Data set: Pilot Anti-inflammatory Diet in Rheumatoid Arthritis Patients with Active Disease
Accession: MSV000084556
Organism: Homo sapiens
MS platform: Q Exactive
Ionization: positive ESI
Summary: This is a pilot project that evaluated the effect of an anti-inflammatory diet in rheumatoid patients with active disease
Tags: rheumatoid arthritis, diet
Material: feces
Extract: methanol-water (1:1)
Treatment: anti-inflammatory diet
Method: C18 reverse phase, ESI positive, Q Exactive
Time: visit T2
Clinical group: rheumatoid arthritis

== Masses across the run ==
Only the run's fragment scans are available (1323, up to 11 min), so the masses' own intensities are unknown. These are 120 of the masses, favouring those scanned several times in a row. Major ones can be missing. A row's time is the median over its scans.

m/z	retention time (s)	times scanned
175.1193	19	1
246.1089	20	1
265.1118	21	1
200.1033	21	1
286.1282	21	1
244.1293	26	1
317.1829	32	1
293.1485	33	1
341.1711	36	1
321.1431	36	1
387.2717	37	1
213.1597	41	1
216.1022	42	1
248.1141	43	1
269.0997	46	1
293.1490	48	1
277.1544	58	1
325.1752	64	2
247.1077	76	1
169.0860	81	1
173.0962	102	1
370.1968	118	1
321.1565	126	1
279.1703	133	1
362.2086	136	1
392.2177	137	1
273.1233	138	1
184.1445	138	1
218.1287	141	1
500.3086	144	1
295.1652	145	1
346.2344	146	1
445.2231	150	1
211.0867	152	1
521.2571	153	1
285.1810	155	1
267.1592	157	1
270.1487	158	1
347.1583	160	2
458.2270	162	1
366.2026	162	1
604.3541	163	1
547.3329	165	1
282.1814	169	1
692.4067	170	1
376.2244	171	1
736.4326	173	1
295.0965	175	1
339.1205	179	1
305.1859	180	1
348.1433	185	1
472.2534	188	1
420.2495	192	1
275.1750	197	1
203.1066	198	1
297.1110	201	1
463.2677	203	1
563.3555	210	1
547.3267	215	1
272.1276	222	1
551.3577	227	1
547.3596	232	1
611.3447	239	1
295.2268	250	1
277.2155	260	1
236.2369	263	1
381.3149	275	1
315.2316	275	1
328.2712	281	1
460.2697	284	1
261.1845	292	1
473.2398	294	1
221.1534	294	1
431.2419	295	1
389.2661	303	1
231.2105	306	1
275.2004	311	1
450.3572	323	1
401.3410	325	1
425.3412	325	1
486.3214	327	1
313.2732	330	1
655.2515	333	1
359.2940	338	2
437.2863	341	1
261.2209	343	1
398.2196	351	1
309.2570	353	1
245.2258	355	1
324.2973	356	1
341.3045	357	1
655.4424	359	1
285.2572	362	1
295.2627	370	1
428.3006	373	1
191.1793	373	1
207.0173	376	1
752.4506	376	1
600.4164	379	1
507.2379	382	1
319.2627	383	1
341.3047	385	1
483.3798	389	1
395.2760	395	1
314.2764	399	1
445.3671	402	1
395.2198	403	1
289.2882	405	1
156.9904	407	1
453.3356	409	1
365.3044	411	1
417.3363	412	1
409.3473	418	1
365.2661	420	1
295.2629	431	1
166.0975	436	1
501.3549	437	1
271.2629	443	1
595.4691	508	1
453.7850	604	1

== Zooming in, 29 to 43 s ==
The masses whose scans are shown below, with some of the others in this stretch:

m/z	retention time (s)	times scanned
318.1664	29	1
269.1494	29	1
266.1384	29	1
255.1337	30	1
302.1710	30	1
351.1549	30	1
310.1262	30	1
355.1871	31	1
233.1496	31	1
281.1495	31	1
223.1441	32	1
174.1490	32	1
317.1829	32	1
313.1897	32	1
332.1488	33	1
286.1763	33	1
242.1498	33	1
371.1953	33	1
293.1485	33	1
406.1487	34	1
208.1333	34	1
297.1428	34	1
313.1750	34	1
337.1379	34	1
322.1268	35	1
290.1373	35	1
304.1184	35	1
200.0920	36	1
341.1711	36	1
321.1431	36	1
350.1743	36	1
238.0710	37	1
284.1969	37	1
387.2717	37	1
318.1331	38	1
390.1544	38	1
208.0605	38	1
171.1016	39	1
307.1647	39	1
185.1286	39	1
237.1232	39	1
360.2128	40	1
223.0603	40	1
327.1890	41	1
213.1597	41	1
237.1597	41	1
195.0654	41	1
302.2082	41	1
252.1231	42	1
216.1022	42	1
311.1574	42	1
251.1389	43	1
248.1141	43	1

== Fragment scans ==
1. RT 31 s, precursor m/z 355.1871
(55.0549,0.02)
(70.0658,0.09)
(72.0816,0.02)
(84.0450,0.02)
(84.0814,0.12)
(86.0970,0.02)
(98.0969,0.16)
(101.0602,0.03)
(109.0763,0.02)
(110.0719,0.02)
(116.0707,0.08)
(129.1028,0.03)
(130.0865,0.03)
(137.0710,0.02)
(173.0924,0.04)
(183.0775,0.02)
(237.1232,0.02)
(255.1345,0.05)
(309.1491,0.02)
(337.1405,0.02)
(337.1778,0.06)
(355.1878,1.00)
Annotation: Candidate ion formulas, none certain: C17H27N2O6+ 0.66; C18H23N6O2+ 0.23. If right, neutral C17H26N2O6, [M+H]+. Assuming C17H27N2O6+: peaks explained: 337.1778 C17H25N2O5+, 255.1345 C12H19N2O4+, 237.1232 C12H17N2O3+, 183.0775 C8H11N2O3+, 173.0924 C7H13N2O3+, 137.0710 C7H9N2O+, 130.0865 C6H12NO2+, 129.1028 C6H13N2O+, 116.0707 C5H10NO2+, 109.0763 C6H9N2+, 101.0602 C5H9O2+, 98.0969 C6H12N+, 86.0970 C5H12N+, 84.0814 C5H10N+, 84.0450 C4H6NO+, 72.0816 C4H10N+, 70.0658 C4H8N+, 55.0549 C4H7+. Losses from the precursor: H2O to 337.1778.

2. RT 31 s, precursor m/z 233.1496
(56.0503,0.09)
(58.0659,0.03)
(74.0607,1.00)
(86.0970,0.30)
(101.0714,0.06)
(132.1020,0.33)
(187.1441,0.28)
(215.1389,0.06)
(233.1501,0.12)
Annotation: Ion C10H21N2O4+, likely [M+H]+ of C10H20N2O4; structure open. (p = 0.99).
Fragment ions: 56.0503: C3H6N+; 74.0607: C3H8NO+; 86.0970: C5H12N+; 101.0714: C4H9N2O+; 132.1020: C6H14NO2+; 187.1441: C9H19N2O2+ (loss of CH2O2); 215.1389: C10H19N2O3+ (loss of H2O); 233.1501: C10H21N2O4+ precursor

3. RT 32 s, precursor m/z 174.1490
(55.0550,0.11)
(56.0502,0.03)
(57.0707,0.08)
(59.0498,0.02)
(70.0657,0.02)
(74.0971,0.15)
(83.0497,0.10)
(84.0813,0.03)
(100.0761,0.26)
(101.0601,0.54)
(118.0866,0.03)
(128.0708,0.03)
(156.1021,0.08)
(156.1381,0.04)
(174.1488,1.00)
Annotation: Ion C9H20NO2+, likely [M+H]+ of C9H19NO2; structure open. (p = 0.95).
Fragment ions: 55.0550: C4H7+; 56.0502: C3H6N+; 57.0707: C4H9+; 74.0971: C4H12N+; 83.0497: C5H7O+; 84.0813: C5H10N+ (loss of C4H10O2); 100.0761: C5H10NO+ (loss of C4H10O); 101.0601: C5H9O2+ (loss of C4H11N); 118.0866: C5H12NO2+ (loss of C4H8); 156.1381: C9H18NO+ (loss of H2O); 174.1488: C9H20NO2+ precursor

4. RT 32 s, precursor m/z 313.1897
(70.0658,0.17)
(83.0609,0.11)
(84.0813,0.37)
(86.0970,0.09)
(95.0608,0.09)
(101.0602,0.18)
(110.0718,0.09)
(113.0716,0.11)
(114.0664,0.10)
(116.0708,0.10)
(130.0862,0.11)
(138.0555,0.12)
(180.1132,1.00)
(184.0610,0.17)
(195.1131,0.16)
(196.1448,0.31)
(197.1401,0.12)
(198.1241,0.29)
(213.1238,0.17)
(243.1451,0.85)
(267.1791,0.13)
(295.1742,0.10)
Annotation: By mass alone: 138.0555 C7H8NO2+, 116.0708 C5H10NO2+, 113.0716 C5H9N2O+, 101.0602 C5H9O2+, 95.0608 C5H7N2+, 86.0970 C5H12N+, 84.0813 C5H10N+, 83.0609 C4H7N2+, 70.0658 C4H8N+. Commonly read as 84.0813 (lysine or pipecolate immonium), 70.0658 (proline immonium), though other structures fit.

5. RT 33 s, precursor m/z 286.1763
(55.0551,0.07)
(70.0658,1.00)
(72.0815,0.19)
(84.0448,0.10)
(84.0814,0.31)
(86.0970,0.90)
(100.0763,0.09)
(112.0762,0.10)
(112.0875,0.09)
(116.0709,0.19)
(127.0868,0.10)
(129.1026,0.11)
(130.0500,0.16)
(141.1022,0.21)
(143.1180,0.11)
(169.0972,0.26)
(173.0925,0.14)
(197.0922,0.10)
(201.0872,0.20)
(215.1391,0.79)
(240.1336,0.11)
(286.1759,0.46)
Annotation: Ion C13H24N3O4+, likely [M+H]+ of C13H23N3O4; structure open. (p = 0.94). Class: Carboxylic acids and derivatives.
Fragment ions: 55.0551: C4H7+; 70.0658: C4H8N+; 72.0815: C4H10N+; 84.0448: C4H6NO+; 84.0814: C5H10N+; 86.0970: C5H12N+; 100.0763: C5H10NO+; 112.0762: C6H10NO+; 112.0875: C5H10N3+; 116.0709: C5H10NO2+; 127.0868: C6H11N2O+; 129.1026: C6H13N2O+; 130.0500: C5H8NO3+; 141.1022: C7H13N2O+; 143.1180: C7H15N2O+; 169.0972: C8H13N2O2+; 173.0925: C7H13N2O3+; 197.0922: C9H13N2O3+ (loss of C4H11NO); 201.0872: C8H13N2O4+ (loss of C5H11N); 215.1391: C10H19N2O3+ (loss of C3H5NO); 286.1759: C13H24N3O4+ precursor

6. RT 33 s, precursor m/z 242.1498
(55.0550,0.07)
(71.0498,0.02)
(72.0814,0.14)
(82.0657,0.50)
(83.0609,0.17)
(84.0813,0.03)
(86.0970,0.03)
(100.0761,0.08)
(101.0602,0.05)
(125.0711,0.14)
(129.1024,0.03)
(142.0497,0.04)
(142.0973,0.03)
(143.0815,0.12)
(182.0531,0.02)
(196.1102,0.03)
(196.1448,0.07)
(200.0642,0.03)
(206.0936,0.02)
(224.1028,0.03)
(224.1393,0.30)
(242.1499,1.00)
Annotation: Composition C11H20N3O3+; not identified further. (p = 0.95).
Fragment ions: 55.0550: C4H7+; 72.0814: C4H10N+; 82.0657: C5H8N+; 83.0609: C4H7N2+; 84.0813: C5H10N+; 86.0970: C5H12N+; 100.0761: C5H10NO+; 101.0602: C5H9O2+; 125.0711: C6H9N2O+; 129.1024: C6H13N2O+; 142.0497: C6H8NO3+; 142.0973: C6H12N3O+; 143.0815: C6H11N2O2+ (loss of C5H9NO); 196.1448: C10H18N3O+ (loss of CH2O2); 224.1393: C11H18N3O2+ (loss of H2O); 242.1499: C11H20N3O3+ precursor

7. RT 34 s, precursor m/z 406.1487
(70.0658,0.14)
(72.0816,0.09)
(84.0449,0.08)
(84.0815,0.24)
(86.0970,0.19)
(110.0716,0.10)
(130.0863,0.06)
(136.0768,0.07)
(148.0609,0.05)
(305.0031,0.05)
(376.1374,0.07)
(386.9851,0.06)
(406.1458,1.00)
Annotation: By mass alone: 148.0609 C5H10NO4+, 130.0863 C6H12NO2+, 110.0716 C5H8N3+, 86.0970 C5H12N+, 84.0815 C5H10N+, 84.0449 C4H6NO+, 72.0816 C4H10N+, 70.0658 C4H8N+. Commonly read as 110.0716 (histidine immonium), 86.0970 (leucine or isoleucine immonium), 84.0815 (lysine or pipecolate immonium), though other structures fit.

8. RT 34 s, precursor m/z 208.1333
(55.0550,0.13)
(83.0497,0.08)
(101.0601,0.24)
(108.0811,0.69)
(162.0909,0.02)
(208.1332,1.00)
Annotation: Composition C12H18NO2+; not identified further. (p = 1.00).
Fragment ions: 55.0550: C4H7+; 83.0497: C5H7O+; 101.0601: C5H9O2+; 108.0811: C7H10N+; 208.1332: C12H18NO2+ precursor

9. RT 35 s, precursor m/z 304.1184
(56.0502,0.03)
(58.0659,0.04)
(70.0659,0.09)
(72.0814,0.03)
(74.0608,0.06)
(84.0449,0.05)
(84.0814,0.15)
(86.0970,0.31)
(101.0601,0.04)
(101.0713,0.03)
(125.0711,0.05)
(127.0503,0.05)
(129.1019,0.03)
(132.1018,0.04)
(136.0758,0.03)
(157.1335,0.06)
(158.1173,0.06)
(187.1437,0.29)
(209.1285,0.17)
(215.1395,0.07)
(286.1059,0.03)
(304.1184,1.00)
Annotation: By mass alone: 136.0758 C8H10NO+, 127.0503 C5H7N2O2+, 125.0711 C6H9N2O+, 101.0713 C4H9N2O+, 101.0601 C5H9O2+, 86.0970 C5H12N+, 84.0814 C5H10N+, 84.0449 C4H6NO+, 74.0608 C3H8NO+, 72.0814 C4H10N+, 70.0659 C4H8N+, 58.0659 C3H8N+, 56.0502 C3H6N+. Commonly read as 86.0970 (leucine or isoleucine immonium), 84.0814 (lysine or pipecolate immonium), 84.0449 (glutamate or glutamine fragment), though other structures fit.

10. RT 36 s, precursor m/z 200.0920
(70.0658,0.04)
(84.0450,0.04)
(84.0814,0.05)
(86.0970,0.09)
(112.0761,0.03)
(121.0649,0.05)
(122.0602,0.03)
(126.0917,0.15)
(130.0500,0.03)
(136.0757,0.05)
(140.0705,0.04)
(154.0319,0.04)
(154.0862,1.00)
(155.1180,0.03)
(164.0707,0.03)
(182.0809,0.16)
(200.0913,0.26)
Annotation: Ion formula probably C9H14NO4+. (p = 0.89).
Fragment ions: 84.0450: C4H6NO+; 84.0814: C5H10N+; 86.0970: C5H12N+; 121.0649: C8H9O+ (loss of CH5NO3); 126.0917: C7H12NO+ (loss of C2H2O3); 136.0757: C8H10NO+ (loss of CH2O2 + H2O); 154.0862: C8H12NO2+ (loss of CH2O2); 182.0809: C9H12NO3+ (loss of H2O); 200.0913: C9H14NO4+ precursor

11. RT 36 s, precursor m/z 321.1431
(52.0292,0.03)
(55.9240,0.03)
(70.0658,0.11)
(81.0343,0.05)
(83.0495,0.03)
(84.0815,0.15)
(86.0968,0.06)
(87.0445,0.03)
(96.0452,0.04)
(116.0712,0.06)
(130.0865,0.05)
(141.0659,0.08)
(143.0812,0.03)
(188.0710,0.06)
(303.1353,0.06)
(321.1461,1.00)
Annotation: Candidate ion formulas, none certain: C16H21N2O5+ 0.81. If right, neutral C16H20N2O5, [M+H]+. Assuming C16H21N2O5+: assigned ions: 303.1353 C16H19N2O4+, 188.0710 C11H10NO2+, 143.0812 C6H11N2O2+, 141.0659 C6H9N2O2+, 130.0865 C6H12NO2+, 116.0712 C5H10NO2+, 96.0452 C5H6NO+, 87.0445 C4H7O2+, 86.0968 C5H12N+, 84.0815 C5H10N+, 83.0495 C5H7O+, 81.0343 C5H5O+, 70.0658 C4H8N+.

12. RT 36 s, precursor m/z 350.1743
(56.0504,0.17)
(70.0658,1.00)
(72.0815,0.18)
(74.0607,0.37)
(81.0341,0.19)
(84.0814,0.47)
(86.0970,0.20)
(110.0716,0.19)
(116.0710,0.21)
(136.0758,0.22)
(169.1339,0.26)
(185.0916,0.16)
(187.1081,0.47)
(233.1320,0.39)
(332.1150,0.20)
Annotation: Candidate ion formulas, none certain: C14H28N3O5S+ 0.11. By mass alone: 169.1339 C9H17N2O+, 136.0758 C8H10NO+, 116.0710 C5H10NO2+, 110.0716 C5H8N3+, 86.0970 C5H12N+, 84.0814 C5H10N+, 81.0341 C5H5O+, 74.0607 C3H8NO+, 72.0815 C4H10N+, 70.0658 C4H8N+. Commonly read as 136.0758 (tyrosine immonium), 110.0716 (histidine immonium), 86.0970 (leucine or isoleucine immonium), though other structures fit.

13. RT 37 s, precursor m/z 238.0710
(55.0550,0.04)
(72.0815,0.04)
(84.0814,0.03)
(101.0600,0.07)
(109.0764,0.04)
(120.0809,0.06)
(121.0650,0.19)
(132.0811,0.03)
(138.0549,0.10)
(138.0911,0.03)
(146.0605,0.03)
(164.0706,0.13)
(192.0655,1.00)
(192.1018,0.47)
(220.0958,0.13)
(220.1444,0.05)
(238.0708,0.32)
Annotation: Composition C11H12NO5+; not identified further. (p = 0.98).
Fragment ions: 101.0600: C5H9O2+; 120.0809: C8H10N+; 121.0650: C8H9O+; 138.0549: C7H8NO2+; 164.0706: C9H10NO2+ (loss of C2H2O3); 192.0655: C10H10NO3+ (loss of CH2O2); 238.0708: C11H12NO5+ precursor
Possible structures for C11H11NO5 [M+H]+ (probability): N-(carboxycarbonyl)-phenylalanine, O=C(O)C(=O)NC(Cc1ccccc1)C(=O)O 0.41; something else 0.59

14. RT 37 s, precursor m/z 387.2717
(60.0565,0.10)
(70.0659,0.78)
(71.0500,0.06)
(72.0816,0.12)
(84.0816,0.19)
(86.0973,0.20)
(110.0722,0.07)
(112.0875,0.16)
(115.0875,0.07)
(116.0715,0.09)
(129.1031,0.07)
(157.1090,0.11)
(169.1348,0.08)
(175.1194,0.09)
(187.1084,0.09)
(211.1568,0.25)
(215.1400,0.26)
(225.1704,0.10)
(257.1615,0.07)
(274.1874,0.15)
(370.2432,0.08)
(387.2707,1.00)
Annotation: Ion C17H35N6O4+, likely [M+H]+ of C17H34N6O4; structure open. (p = 0.97). Class: Polypeptides.
Fragment ions: 70.0659: C4H8N+; 71.0500: C4H7O+; 72.0816: C4H10N+; 84.0816: C5H10N+; 86.0973: C5H12N+; 110.0722: C5H8N3+; 112.0875: C5H10N3+; 115.0875: C5H11N2O+; 116.0715: C5H10NO2+; 129.1031: C6H13N2O+; 157.1090: C6H13N4O+; 169.1348: C9H17N2O+; 175.1194: C6H15N4O2+; 187.1084: C8H15N2O3+; 215.1400: C10H19N2O3+; 225.1704: C11H21N4O+; 257.1615: C11H21N4O3+; 274.1874: C11H24N5O3+; 387.2707: C17H35N6O4+ precursor

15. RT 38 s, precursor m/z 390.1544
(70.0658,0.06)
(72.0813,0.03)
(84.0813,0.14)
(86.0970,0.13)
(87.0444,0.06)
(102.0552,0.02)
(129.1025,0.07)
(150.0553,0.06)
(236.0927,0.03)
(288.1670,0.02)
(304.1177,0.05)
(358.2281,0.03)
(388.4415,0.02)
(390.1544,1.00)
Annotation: By mass alone: 129.1025 C6H13N2O+, 102.0552 C4H8NO2+, 87.0444 C4H7O2+, 86.0970 C5H12N+, 84.0813 C5H10N+, 72.0813 C4H10N+, 70.0658 C4H8N+. Commonly read as 86.0970 (leucine or isoleucine immonium), 84.0813 (lysine or pipecolate immonium), 70.0658 (proline immonium), though other structures fit.

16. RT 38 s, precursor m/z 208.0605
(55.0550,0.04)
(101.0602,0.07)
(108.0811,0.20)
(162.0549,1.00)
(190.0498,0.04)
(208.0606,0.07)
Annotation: Ion C10H10NO4+, likely [M+H]+ of C10H9NO4; structure open. (p = 0.91).
Fragment ions: 55.0550: C4H7+; 108.0811: C7H10N+ (loss of C3O4); 162.0549: C9H8NO2+ (loss of CH2O2); 208.0606: C10H10NO4+ precursor

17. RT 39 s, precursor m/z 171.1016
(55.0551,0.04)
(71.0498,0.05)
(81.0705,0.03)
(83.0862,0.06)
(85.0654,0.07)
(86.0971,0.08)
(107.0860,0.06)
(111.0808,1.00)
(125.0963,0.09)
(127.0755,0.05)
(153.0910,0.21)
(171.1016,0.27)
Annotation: Level 3: related to the [M+H]+ ion of 6-[(2Z)-pent-2-en-1-yl]oxan-2-one, CCC=CCC1CCCC(=O)O1, with +O -CH2 (+1.9793 Da). That gives C9H14O3 ([M+H]+). The link is tentative.
Fragment ions: 55.0551: C4H7+; 71.0498: C4H7O+; 81.0705: C6H9+ (loss of C3H6O3); 83.0862: C6H11+ (loss of C3H4O3); 85.0654: C5H9O+ (loss of C4H6O2); 107.0860: C8H11+ (loss of CH2O2 + H2O); 111.0808: C7H11O+ (loss of C2H4O2); 125.0963: C8H13O+ (loss of CH2O2); 127.0755: C7H11O2+ (loss of C2H4O); 153.0910: C9H13O2+ (loss of H2O); 171.1016: C9H15O3+ precursor

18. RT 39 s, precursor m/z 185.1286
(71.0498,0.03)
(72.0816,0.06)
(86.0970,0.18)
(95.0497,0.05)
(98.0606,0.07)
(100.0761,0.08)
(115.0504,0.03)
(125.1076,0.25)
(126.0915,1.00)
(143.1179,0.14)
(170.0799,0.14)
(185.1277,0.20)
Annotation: Ion C9H17N2O2+, likely [M+H]+ of C9H16N2O2; structure open. (p = 0.79).
Fragment ions: 72.0816: C4H10N+; 86.0970: C5H12N+ (loss of C4H5NO2); 95.0497: C6H7O+ (loss of C3H10N2O); 98.0606: C5H8NO+ (loss of C4H9NO); 100.0761: C5H10NO+ (loss of C4H7NO); 125.1076: C7H13N2+ (loss of C2H4O2); 126.0915: C7H12NO+ (loss of C2H5NO); 143.1179: C7H15N2O+ (loss of C2H2O); 185.1277: C9H17N2O2+ precursor
Possible structures for C9H16N2O2 [M+H]+ (probability): N-[3-(2-oxopyrrolidin-1-yl)propyl]acetamide, CC(=O)NCCCN1CCCC1=O 0.25; N-(4-acetamidobutyl)prop-2-enamide, C=CC(=O)NCCCCNC(C)=O (in silico) 0.03; something else 0.72

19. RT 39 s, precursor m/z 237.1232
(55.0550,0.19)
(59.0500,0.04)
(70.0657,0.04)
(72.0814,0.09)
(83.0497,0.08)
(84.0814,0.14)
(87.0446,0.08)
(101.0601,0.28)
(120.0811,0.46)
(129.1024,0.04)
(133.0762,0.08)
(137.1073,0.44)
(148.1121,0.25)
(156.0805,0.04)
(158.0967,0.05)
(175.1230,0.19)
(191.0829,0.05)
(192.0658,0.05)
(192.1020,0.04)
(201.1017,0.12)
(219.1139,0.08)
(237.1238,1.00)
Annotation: Composition C12H17N2O3+; not identified further. (p = 0.98).
Fragment ions: 55.0550: C4H7+; 59.0500: C3H7O+; 70.0657: C4H8N+; 72.0814: C4H10N+; 83.0497: C5H7O+; 84.0814: C5H10N+; 87.0446: C4H7O2+; 101.0601: C5H9O2+; 120.0811: C8H10N+; 129.1024: C6H13N2O+; 133.0762: C8H9N2+; 137.1073: C8H13N2+; 148.1121: C10H14N+ (loss of C2H3NO3); 156.0805: C11H10N+; 158.0967: C11H12N+ (loss of CH5NO3); 175.1230: C11H15N2+ (loss of CH2O3); 192.0658: C10H10NO3+ (loss of C2H7N); 192.1020: C11H14NO2+ (loss of CH3NO); 201.1017: C12H13N2O+ (loss of 2 H2O); 219.1139: C12H15N2O2+ (loss of H2O); 237.1238: C12H17N2O3+ precursor

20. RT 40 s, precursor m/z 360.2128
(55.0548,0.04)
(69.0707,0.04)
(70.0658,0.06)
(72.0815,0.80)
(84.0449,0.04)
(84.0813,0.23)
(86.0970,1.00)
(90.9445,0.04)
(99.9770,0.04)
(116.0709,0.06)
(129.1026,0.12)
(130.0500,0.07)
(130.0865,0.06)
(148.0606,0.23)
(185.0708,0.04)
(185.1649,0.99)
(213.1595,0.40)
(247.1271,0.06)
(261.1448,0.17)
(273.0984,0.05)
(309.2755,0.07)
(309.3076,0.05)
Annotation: Ion C16H30N3O6+, likely [M+H]+ of C16H29N3O6; structure open. (p = 0.96). Class: Polypeptides.
Fragment ions: 55.0548: C4H7+; 70.0658: C4H8N+; 72.0815: C4H10N+; 84.0449: C4H6NO+; 84.0813: C5H10N+; 86.0970: C5H12N+; 116.0709: C5H10NO2+; 129.1026: C6H13N2O+; 130.0500: C5H8NO3+; 130.0865: C6H12NO2+; 148.0606: C5H10NO4+; 185.0708: C11H9N2O+; 185.1649: C10H21N2O+; 213.1595: C11H21N2O2+; 261.1448: C11H21N2O5+ (loss of C5H9NO)
Possible structures for C16H29N3O6 [M+H]+ (probability): Ile-Val-Glu, CCC(C)C(N)C(=O)NC(C(=O)NC(CCC(=O)O)C(=O)O)C(C)C 0.48; Leu-Val-Glu, CC(C)CC(N)C(=O)NC(C(=O)NC(CCC(=O)O)C(=O)O)C(C)C 0.06; Val-Ile-Glu, CCC(C)C(NC(=O)C(N)C(C)C)C(=O)NC(CCC(=O)O)C(=O)O 0.04; something else 0.42

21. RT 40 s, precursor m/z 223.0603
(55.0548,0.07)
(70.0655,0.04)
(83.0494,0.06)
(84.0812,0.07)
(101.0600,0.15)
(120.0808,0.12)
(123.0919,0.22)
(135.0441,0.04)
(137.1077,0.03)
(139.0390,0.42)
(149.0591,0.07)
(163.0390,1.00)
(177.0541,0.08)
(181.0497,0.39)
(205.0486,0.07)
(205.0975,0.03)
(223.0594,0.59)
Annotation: Candidate ion formulas, none certain: C11H11O5+ 0.93. If right, neutral C11H10O5, [M+H]+. Assuming C11H11O5+: assigned product ions: 181.0497 C9H9O4+, 177.0541 C10H9O3+, 163.0390 C9H7O3+, 149.0591 C9H9O2+, 139.0390 C7H7O3+, 135.0441 C8H7O2+, 83.0494 C5H7O+, 55.0548 C4H7+. Losses from the precursor: C2H2O to 181.0497, C2H4O2 to 163.0390.

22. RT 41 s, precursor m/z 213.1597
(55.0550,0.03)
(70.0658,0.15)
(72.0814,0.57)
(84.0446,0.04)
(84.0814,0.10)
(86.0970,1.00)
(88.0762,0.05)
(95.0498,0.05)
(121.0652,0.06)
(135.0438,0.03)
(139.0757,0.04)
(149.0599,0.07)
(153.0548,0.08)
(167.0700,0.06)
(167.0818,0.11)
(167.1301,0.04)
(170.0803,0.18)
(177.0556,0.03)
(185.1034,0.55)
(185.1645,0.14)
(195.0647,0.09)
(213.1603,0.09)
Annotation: Composition C11H21N2O2+; not identified further. (p = 0.95). Class: Carboxylic acids and derivatives.
Fragment ions: 70.0658: C4H8N+; 72.0814: C4H10N+; 84.0814: C5H10N+; 86.0970: C5H12N+; 88.0762: C4H10NO+; 95.0498: C6H7O+; 121.0652: C8H9O+; 185.1645: C10H21N2O+ (loss of CO); 213.1603: C11H21N2O2+ precursor

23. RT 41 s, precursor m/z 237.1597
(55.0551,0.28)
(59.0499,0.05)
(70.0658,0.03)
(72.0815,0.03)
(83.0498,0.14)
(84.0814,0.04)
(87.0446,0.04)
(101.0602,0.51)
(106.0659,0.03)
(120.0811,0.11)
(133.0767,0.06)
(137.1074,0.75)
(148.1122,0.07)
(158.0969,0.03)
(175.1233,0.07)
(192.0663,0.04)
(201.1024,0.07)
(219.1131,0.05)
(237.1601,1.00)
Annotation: Composition C13H21N2O2+; not identified further. (p = 0.98).
Fragment ions: 55.0551: C4H7+; 59.0499: C3H7O+; 83.0498: C5H7O+; 84.0814: C5H10N+; 87.0446: C4H7O2+; 101.0602: C5H9O2+; 120.0811: C8H10N+; 133.0767: C8H9N2+; 137.1074: C8H13N2+; 148.1122: C10H14N+ (loss of C3H7NO2); 158.0969: C11H12N+; 175.1233: C11H15N2+ (loss of C2H6O2); 237.1601: C13H21N2O2+ precursor

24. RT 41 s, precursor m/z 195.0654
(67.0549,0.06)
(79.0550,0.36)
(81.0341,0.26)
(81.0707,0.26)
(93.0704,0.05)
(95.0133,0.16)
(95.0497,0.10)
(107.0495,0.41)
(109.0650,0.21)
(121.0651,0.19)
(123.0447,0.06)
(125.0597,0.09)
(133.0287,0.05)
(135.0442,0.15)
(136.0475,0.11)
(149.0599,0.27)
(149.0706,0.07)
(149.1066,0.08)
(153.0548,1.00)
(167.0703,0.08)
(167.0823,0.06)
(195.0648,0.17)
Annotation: Composition C10H11O4+; not identified further. (p = 0.99).
Fragment ions: 67.0549: C5H7+; 79.0550: C6H7+; 81.0341: C5H5O+; 81.0707: C6H9+; 93.0704: C7H9+; 95.0133: C5H3O2+; 95.0497: C6H7O+; 107.0495: C7H7O+ (loss of C3H4O3); 109.0650: C7H9O+ (loss of C3H2O3); 121.0651: C8H9O+ (loss of C2H2O3); 123.0447: C7H7O2+ (loss of C3H4O2); 125.0597: C7H9O2+ (loss of C3H2O2); 133.0287: C8H5O2+ (loss of C2H6O2); 135.0442: C8H7O2+ (loss of C2H4O2); 149.0599: C9H9O2+ (loss of CH2O2); 153.0548: C8H9O3+ (loss of C2H2O); 167.0703: C9H11O3+ (loss of CO); 195.0648: C10H11O4+ precursor

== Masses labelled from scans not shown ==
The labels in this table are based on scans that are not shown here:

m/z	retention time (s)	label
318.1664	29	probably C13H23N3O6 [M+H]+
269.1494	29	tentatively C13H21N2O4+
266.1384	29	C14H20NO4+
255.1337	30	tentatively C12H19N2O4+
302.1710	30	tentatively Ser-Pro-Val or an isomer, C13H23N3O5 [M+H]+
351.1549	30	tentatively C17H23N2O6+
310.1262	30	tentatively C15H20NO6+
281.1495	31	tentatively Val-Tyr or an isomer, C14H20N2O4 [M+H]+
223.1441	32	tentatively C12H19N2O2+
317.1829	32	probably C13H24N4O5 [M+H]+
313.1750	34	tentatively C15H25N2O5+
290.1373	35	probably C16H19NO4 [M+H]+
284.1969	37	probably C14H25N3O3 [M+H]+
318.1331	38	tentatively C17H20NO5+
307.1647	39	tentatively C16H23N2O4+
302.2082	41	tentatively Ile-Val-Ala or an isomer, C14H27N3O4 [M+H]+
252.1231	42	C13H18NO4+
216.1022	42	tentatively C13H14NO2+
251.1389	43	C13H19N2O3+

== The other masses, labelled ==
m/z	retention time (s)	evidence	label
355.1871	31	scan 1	not assigned
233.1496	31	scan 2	probably C10H20N2O4 [M+H]+
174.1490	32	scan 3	probably C9H19NO2 [M+H]+
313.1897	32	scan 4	not assigned
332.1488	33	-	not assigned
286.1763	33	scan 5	probably C13H23N3O4 [M+H]+
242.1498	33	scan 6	C11H20N3O3+
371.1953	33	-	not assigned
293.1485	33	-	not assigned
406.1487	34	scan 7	not assigned
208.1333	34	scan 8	C12H18NO2+
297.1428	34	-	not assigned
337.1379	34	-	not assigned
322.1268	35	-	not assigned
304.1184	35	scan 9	not assigned
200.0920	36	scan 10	tentatively C9H14NO4+
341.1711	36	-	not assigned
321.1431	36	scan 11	not assigned
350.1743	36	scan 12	not assigned
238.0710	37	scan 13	C11H12NO5+
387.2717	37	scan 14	probably C17H34N6O4 [M+H]+
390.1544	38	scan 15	not assigned
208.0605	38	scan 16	probably C10H9NO4 [M+H]+
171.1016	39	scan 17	probably C9H14O3 [M+H]+
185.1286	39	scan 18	probably C9H16N2O2 [M+H]+
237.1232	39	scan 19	C12H17N2O3+
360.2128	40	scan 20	probably C16H29N3O6 [M+H]+
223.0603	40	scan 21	not assigned
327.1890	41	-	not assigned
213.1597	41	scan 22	C11H21N2O2+
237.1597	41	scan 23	C13H21N2O2+
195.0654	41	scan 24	C10H11O4+
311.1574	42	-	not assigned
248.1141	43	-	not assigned